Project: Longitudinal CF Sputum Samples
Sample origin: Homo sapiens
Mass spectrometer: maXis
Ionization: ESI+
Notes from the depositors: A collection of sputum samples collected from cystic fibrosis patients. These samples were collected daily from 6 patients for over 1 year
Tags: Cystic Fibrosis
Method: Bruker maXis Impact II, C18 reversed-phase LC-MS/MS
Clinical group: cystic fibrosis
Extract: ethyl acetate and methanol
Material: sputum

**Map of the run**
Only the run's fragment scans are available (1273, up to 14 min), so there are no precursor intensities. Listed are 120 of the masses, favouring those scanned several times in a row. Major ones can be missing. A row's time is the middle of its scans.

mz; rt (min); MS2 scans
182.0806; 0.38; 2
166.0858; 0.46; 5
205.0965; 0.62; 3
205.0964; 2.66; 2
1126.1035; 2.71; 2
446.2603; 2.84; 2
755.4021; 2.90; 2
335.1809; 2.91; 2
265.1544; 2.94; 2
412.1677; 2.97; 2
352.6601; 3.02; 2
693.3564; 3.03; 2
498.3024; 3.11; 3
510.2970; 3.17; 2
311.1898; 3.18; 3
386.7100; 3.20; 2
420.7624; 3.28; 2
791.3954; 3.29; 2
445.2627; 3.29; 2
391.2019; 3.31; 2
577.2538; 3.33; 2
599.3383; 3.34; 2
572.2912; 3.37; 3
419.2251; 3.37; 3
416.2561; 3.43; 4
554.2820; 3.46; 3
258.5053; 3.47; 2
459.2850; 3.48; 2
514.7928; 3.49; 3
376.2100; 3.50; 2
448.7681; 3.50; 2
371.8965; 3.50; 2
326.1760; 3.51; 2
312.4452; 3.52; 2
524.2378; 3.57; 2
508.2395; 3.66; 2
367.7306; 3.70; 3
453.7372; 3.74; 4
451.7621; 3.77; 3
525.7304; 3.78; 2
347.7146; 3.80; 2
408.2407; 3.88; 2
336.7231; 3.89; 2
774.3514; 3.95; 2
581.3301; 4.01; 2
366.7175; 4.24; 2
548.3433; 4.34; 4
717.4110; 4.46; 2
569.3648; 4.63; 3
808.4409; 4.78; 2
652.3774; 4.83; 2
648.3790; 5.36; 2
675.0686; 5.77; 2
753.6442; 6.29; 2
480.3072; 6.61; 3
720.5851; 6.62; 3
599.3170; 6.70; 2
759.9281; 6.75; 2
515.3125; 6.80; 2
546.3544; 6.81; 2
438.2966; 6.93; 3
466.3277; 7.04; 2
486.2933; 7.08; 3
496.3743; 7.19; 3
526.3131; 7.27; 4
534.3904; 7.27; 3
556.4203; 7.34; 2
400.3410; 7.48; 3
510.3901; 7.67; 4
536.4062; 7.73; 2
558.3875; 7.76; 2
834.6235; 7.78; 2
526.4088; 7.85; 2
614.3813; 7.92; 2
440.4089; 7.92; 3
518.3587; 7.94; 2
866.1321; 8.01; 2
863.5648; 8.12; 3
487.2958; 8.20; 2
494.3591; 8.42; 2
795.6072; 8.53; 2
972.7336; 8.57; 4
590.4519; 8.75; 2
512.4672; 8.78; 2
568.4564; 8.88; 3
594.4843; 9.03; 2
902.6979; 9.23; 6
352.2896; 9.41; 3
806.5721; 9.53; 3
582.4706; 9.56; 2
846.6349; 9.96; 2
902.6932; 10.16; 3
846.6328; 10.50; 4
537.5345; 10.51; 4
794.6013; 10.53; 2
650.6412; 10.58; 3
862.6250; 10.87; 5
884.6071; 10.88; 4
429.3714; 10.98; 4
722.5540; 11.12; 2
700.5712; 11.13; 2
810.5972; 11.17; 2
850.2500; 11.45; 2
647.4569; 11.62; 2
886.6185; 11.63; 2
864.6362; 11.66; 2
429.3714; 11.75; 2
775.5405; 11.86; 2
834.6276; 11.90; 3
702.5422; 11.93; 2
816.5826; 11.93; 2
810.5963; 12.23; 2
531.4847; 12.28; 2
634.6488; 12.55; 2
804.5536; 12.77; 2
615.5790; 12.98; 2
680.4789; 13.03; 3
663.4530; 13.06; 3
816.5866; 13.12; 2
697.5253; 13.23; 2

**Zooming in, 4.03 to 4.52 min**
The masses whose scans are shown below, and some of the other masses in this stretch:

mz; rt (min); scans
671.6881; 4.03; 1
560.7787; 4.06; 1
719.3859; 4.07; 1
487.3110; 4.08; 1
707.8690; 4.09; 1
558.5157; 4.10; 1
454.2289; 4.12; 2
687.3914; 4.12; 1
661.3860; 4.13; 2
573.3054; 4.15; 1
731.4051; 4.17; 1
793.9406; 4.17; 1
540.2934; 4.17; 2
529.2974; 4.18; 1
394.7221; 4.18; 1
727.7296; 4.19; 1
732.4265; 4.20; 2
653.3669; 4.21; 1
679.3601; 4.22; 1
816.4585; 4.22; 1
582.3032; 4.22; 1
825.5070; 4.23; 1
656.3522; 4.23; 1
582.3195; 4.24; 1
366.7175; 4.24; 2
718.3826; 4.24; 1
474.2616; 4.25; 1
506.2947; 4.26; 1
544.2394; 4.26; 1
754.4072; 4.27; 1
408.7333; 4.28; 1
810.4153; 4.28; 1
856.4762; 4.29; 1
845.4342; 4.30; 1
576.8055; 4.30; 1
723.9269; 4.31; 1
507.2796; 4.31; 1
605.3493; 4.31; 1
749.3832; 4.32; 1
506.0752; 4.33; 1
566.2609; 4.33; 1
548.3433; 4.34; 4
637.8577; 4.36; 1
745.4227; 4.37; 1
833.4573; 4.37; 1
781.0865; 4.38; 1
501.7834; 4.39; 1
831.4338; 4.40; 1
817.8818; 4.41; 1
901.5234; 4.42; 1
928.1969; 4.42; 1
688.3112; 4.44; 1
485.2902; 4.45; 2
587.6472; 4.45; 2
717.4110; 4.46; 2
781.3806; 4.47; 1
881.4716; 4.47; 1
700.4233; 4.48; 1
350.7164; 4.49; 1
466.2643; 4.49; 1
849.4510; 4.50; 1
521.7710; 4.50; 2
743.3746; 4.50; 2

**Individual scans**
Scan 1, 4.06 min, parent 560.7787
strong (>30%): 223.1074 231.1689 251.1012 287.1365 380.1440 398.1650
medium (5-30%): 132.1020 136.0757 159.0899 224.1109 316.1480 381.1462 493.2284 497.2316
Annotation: Small ions: 136.0757 C8H10NO+, 132.1020 C6H14NO2+. Possible markers: 136.0757 (tyrosine immonium).

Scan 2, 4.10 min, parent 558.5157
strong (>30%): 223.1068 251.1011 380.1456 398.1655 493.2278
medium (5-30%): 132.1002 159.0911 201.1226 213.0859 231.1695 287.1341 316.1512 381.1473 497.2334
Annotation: Small ions: 159.0911 C10H11N2+. Possible markers: 159.0911 (tryptophan immonium).

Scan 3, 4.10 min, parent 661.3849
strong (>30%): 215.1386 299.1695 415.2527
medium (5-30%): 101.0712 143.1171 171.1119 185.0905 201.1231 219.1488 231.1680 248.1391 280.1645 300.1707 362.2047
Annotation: Small ions: 101.0712 C4H9N2O+.

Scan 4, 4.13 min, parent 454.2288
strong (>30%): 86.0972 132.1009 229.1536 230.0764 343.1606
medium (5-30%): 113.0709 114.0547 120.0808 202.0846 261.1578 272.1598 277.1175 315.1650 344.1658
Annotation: Small ions: 120.0808 C8H10N+, 114.0547 C5H8NO2+, 113.0709 C5H9N2O+, 86.0972 C5H12N+. Possible markers: 120.0808 (phenylalanine immonium).

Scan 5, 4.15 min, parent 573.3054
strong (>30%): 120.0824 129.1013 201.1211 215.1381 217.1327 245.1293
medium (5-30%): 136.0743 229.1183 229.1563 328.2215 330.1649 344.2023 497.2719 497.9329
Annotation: No annotation.

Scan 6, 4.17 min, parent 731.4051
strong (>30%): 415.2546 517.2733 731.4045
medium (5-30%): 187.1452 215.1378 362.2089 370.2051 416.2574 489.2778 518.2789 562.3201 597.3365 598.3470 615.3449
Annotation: Tentative composition C35H55N8O9+. This scan alone may not settle the call.
Fragment ions: m/z 731.4045 C35H55N8O9+ precursor; m/z 215.1378 C10H19N2O3+

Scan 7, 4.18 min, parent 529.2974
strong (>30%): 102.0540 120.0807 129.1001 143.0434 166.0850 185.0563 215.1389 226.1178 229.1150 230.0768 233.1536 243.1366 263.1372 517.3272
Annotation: Small ions: 120.0807 C8H10N+, 102.0540 C4H8NO2+. Possible markers: 120.0807 (phenylalanine immonium).

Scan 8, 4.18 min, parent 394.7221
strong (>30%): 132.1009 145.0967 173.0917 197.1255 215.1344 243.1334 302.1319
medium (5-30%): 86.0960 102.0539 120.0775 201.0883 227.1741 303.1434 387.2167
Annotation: Small ions: 145.0967 C6H13N2O2+, 102.0539 C4H8NO2+, 86.0960 C5H12N+. Possible markers: 86.0960 (leucine or isoleucine immonium).

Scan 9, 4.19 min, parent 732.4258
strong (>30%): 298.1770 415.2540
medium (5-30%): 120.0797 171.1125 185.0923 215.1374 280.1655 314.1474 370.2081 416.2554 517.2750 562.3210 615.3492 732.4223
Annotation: Ion C36H58N7O9+, likely [M+H]+ of C36H57N7O9; structure open. This scan alone may not settle the call.
Fragment ions: m/z 732.4223 C36H58N7O9+ precursor; m/z 415.2540 C19H35N4O6+; m/z 280.1655 C14H22N3O3+; m/z 185.0923 C8H13N2O3+; m/z 171.1125 C8H15N2O2+; m/z 120.0797 C8H10N+

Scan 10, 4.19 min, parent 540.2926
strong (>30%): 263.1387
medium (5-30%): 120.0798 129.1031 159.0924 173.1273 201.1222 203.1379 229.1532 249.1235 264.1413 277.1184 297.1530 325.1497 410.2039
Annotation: Small ions: 120.0798 C8H10N+.

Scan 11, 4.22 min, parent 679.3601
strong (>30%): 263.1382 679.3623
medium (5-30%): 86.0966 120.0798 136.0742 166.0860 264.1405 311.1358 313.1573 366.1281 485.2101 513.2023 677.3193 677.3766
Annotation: Small ions: 120.0798 C8H10N+, 86.0966 C5H12N+. Possible markers: 120.0798 (phenylalanine immonium), 86.0966 (leucine or isoleucine immonium).

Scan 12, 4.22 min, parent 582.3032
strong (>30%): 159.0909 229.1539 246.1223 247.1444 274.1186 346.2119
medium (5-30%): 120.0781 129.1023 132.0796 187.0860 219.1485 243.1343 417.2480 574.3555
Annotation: Small ions: 159.0909 C10H11N2+, 132.0796 C9H10N+, 129.1023 C6H13N2O+. Possible markers: 159.0909 (tryptophan immonium).

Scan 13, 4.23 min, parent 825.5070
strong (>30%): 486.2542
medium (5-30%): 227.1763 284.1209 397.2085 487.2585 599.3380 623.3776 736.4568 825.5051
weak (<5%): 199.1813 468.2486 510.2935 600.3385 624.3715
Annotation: Tentative composition C39H69N8O11+.
Fragment ions: m/z 825.5051 C39H69N8O11+ precursor; m/z 736.4568 C36H62N7O9+ (C3H7NO2 lost); m/z 510.2935 C24H40N5O7+; m/z 486.2542 C21H36N5O8+

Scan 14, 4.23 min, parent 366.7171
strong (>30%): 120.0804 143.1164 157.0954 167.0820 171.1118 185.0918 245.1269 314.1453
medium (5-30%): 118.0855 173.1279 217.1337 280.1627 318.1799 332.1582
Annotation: Small ions: 120.0804 C8H10N+, 118.0855 C5H12NO2+. Possible markers: 120.0804 (phenylalanine immonium).

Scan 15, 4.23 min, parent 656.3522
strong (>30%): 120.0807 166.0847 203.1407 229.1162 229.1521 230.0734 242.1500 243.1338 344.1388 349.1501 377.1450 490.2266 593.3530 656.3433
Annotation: Small ions: 120.0807 C8H10N+. Possible markers: 120.0807 (phenylalanine immonium).

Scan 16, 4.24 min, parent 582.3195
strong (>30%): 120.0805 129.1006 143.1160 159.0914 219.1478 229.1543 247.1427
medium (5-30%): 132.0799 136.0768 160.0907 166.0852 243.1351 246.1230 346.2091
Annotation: Small ions: 159.0914 C10H11N2+, 132.0799 C9H10N+, 120.0805 C8H10N+. Possible markers: 159.0914 (tryptophan immonium), 120.0805 (phenylalanine immonium).

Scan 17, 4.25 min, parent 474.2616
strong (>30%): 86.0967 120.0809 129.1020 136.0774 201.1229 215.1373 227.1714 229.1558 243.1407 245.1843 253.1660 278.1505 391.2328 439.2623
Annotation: Small ions: 120.0809 C8H10N+, 86.0967 C5H12N+. Possible markers: 120.0809 (phenylalanine immonium), 86.0967 (leucine or isoleucine immonium).

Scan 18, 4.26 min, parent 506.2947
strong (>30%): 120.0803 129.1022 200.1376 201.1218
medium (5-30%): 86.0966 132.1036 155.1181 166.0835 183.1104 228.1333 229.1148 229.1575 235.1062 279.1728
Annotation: Tentative composition C25H40N5O6+. This scan alone may not settle the call.
Fragment ions: m/z 279.1728 C20H23O+; m/z 235.1062 C12H15N2O3+; m/z 229.1575 C16H21O+; m/z 229.1148 C5H17N4O6+; m/z 228.1333 C10H18N3O3+; m/z 200.1376 C9H18N3O2+; m/z 183.1104 C7H13N5O+•; m/z 155.1181 C8H15N2O+; m/z 129.1022 C6H13N2O+; m/z 120.0803 C8H10N+; m/z 86.0966 C5H12N+

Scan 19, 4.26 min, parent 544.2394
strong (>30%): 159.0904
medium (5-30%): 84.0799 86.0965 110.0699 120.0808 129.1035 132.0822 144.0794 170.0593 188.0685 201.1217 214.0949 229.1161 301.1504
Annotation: Tentative composition C26H34N5O8+. This scan alone may not settle the call.
Fragment ions: m/z 301.1504 C12H21N4O5+; m/z 229.1161 C8H15N5O3+•; m/z 170.0593 C11H8NO+; m/z 159.0904 C10H11N2+; m/z 144.0794 C10H10N+; m/z 120.0808 C8H10N+; m/z 110.0699 C5H8N3+; m/z 86.0965 C5H12N+; m/z 84.0799 C5H10N+

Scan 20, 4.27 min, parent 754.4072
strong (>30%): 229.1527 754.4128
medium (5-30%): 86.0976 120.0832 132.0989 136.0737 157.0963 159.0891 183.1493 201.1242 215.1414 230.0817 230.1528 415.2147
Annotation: Elutes with scan 9, and the two masses fit one molecule, C36H57N7O9, as [M+H]+ there and [M+Na]+ here. The ion is then C36H57N7NaO9+.
Fragment ions: m/z 754.4128 C36H57N7NaO9+ precursor; m/z 230.1528 C15H20NO+; m/z 230.0817 C13H12NO3+; m/z 201.1242 C12H18NaO+; m/z 183.1493 C10H19N2O+; m/z 159.0891 C8H12N2Na+; m/z 157.0963 C7H13N2O2+

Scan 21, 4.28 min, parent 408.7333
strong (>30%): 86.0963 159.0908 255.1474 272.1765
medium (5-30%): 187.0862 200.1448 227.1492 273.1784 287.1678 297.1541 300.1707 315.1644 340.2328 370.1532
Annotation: Small ions: 159.0908 C10H11N2+, 86.0963 C5H12N+. Possible markers: 159.0908 (tryptophan immonium), 86.0963 (leucine or isoleucine immonium).

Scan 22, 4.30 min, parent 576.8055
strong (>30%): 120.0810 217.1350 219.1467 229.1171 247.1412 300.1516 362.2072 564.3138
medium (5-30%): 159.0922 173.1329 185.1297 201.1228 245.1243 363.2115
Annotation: Small ions: 173.1329 C13H17+, 120.0810 C8H10N+. Possible markers: 120.0810 (phenylalanine immonium).

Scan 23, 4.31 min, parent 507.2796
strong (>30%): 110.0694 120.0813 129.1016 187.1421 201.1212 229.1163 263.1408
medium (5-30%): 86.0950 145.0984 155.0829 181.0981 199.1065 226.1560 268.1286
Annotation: Tentative composition C25H39N4O7+.
Fragment ions: m/z 268.1286 C12H18N3O4+; m/z 229.1163 C10H17N2O4+; m/z 199.1065 C9H15N2O3+; m/z 129.1016 C6H13N2O+; m/z 120.0813 C8H10N+

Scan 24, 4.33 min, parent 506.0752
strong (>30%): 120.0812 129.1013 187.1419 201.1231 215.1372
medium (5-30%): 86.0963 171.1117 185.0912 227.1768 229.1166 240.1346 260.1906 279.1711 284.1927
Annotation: Small ions: 120.0812 C8H10N+, 86.0963 C5H12N+. Possible markers: 120.0812 (phenylalanine immonium), 86.0963 (leucine or isoleucine immonium).

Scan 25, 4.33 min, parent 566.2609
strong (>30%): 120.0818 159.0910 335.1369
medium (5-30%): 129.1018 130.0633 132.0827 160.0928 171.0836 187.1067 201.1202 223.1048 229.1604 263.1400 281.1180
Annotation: Ion C29H36N5O7+, likely [M+H]+ of C29H35N5O7; structure open. This scan alone may not settle the call.
Fragment ions: m/z 335.1369 C20H19N2O3+; m/z 281.1180 C18H17O3+; m/z 263.1400 C14H19N2O3+; m/z 187.1067 C8H15N2O3+; m/z 159.0910 C10H11N2+; m/z 129.1018 C6H13N2O+

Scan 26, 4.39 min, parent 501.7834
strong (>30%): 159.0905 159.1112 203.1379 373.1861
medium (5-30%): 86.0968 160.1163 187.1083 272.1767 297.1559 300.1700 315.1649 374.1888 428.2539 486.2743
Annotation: Small ions: 159.0905 C10H11N2+, 86.0968 C5H12N+. Possible markers: 159.0905 (tryptophan immonium), 86.0968 (leucine or isoleucine immonium).

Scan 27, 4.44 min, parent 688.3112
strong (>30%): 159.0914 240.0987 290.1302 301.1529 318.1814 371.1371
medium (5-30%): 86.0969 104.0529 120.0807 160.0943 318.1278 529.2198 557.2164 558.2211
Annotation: Small ions: 159.0914 C10H11N2+, 120.0807 C8H10N+, 86.0969 C5H12N+. Possible markers: 159.0914 (tryptophan immonium), 120.0807 (phenylalanine immonium), 86.0969 (leucine or isoleucine immonium).

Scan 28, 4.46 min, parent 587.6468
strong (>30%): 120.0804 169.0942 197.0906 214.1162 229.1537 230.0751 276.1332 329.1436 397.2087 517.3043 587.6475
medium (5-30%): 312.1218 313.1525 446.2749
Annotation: Small ions: 120.0804 C8H10N+. Possible markers: 120.0804 (phenylalanine immonium).

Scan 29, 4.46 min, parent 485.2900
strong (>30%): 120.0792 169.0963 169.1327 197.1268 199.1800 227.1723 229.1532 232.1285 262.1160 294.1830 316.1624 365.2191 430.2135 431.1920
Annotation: No annotation.

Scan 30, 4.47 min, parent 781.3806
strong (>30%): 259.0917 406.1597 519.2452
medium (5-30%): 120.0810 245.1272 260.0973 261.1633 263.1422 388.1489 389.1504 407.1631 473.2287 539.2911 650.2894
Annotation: Small ions: 120.0810 C8H10N+. Possible markers: 120.0810 (phenylalanine immonium).

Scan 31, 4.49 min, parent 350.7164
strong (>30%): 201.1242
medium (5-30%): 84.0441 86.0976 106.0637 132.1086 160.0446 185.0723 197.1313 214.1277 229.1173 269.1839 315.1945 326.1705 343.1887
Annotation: Small ions: 84.0441 C4H6NO+.

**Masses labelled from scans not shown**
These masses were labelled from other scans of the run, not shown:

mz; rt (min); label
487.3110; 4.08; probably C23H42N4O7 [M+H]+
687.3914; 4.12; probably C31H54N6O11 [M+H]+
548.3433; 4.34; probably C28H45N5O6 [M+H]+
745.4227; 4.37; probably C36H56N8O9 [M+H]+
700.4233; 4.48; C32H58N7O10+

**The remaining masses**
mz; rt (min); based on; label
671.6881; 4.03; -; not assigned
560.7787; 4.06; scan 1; not assigned
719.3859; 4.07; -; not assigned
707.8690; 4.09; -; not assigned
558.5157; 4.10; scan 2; not assigned
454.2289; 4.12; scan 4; not assigned
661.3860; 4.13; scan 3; not assigned
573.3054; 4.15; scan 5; not assigned
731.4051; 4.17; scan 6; tentatively C35H55N8O9+
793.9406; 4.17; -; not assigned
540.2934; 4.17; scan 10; not assigned
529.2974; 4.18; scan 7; not assigned
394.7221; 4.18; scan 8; not assigned
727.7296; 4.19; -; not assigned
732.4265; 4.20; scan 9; probably C36H57N7O9 [M+H]+
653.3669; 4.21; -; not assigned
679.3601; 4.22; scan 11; not assigned
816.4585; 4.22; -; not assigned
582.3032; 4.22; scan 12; not assigned
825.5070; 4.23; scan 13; tentatively C39H69N8O11+
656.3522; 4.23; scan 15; not assigned
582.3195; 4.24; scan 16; not assigned
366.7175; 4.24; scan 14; not assigned
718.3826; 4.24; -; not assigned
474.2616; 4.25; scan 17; not assigned
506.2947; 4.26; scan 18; tentatively C25H40N5O6+
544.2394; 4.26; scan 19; tentatively C26H34N5O8+
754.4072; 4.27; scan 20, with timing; probably [M+Na]+ of the molecule that gives 732.4265 (C36H57N7O9)
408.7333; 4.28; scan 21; not assigned
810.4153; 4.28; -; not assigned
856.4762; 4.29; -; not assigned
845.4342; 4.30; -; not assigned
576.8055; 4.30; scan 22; not assigned
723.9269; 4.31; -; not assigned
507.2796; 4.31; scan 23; tentatively C25H39N4O7+
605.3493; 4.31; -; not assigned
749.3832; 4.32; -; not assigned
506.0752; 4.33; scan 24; not assigned
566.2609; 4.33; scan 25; probably C29H35N5O7 [M+H]+
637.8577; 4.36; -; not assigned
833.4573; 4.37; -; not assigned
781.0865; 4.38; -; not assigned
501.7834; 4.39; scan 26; not assigned
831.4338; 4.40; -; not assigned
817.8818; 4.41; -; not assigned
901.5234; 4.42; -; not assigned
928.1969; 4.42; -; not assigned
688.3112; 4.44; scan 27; not assigned
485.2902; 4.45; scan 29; not assigned
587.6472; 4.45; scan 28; not assigned
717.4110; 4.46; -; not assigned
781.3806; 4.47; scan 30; not assigned
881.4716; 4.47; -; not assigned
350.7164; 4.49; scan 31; not assigned
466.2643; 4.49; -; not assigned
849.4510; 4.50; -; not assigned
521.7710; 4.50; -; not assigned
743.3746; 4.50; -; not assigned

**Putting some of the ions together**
- At 4.20 min, 2 masses probably come from one molecule, C36H57N7O9: 732.4265 [M+H]+ and 754.4072 [M+Na]+.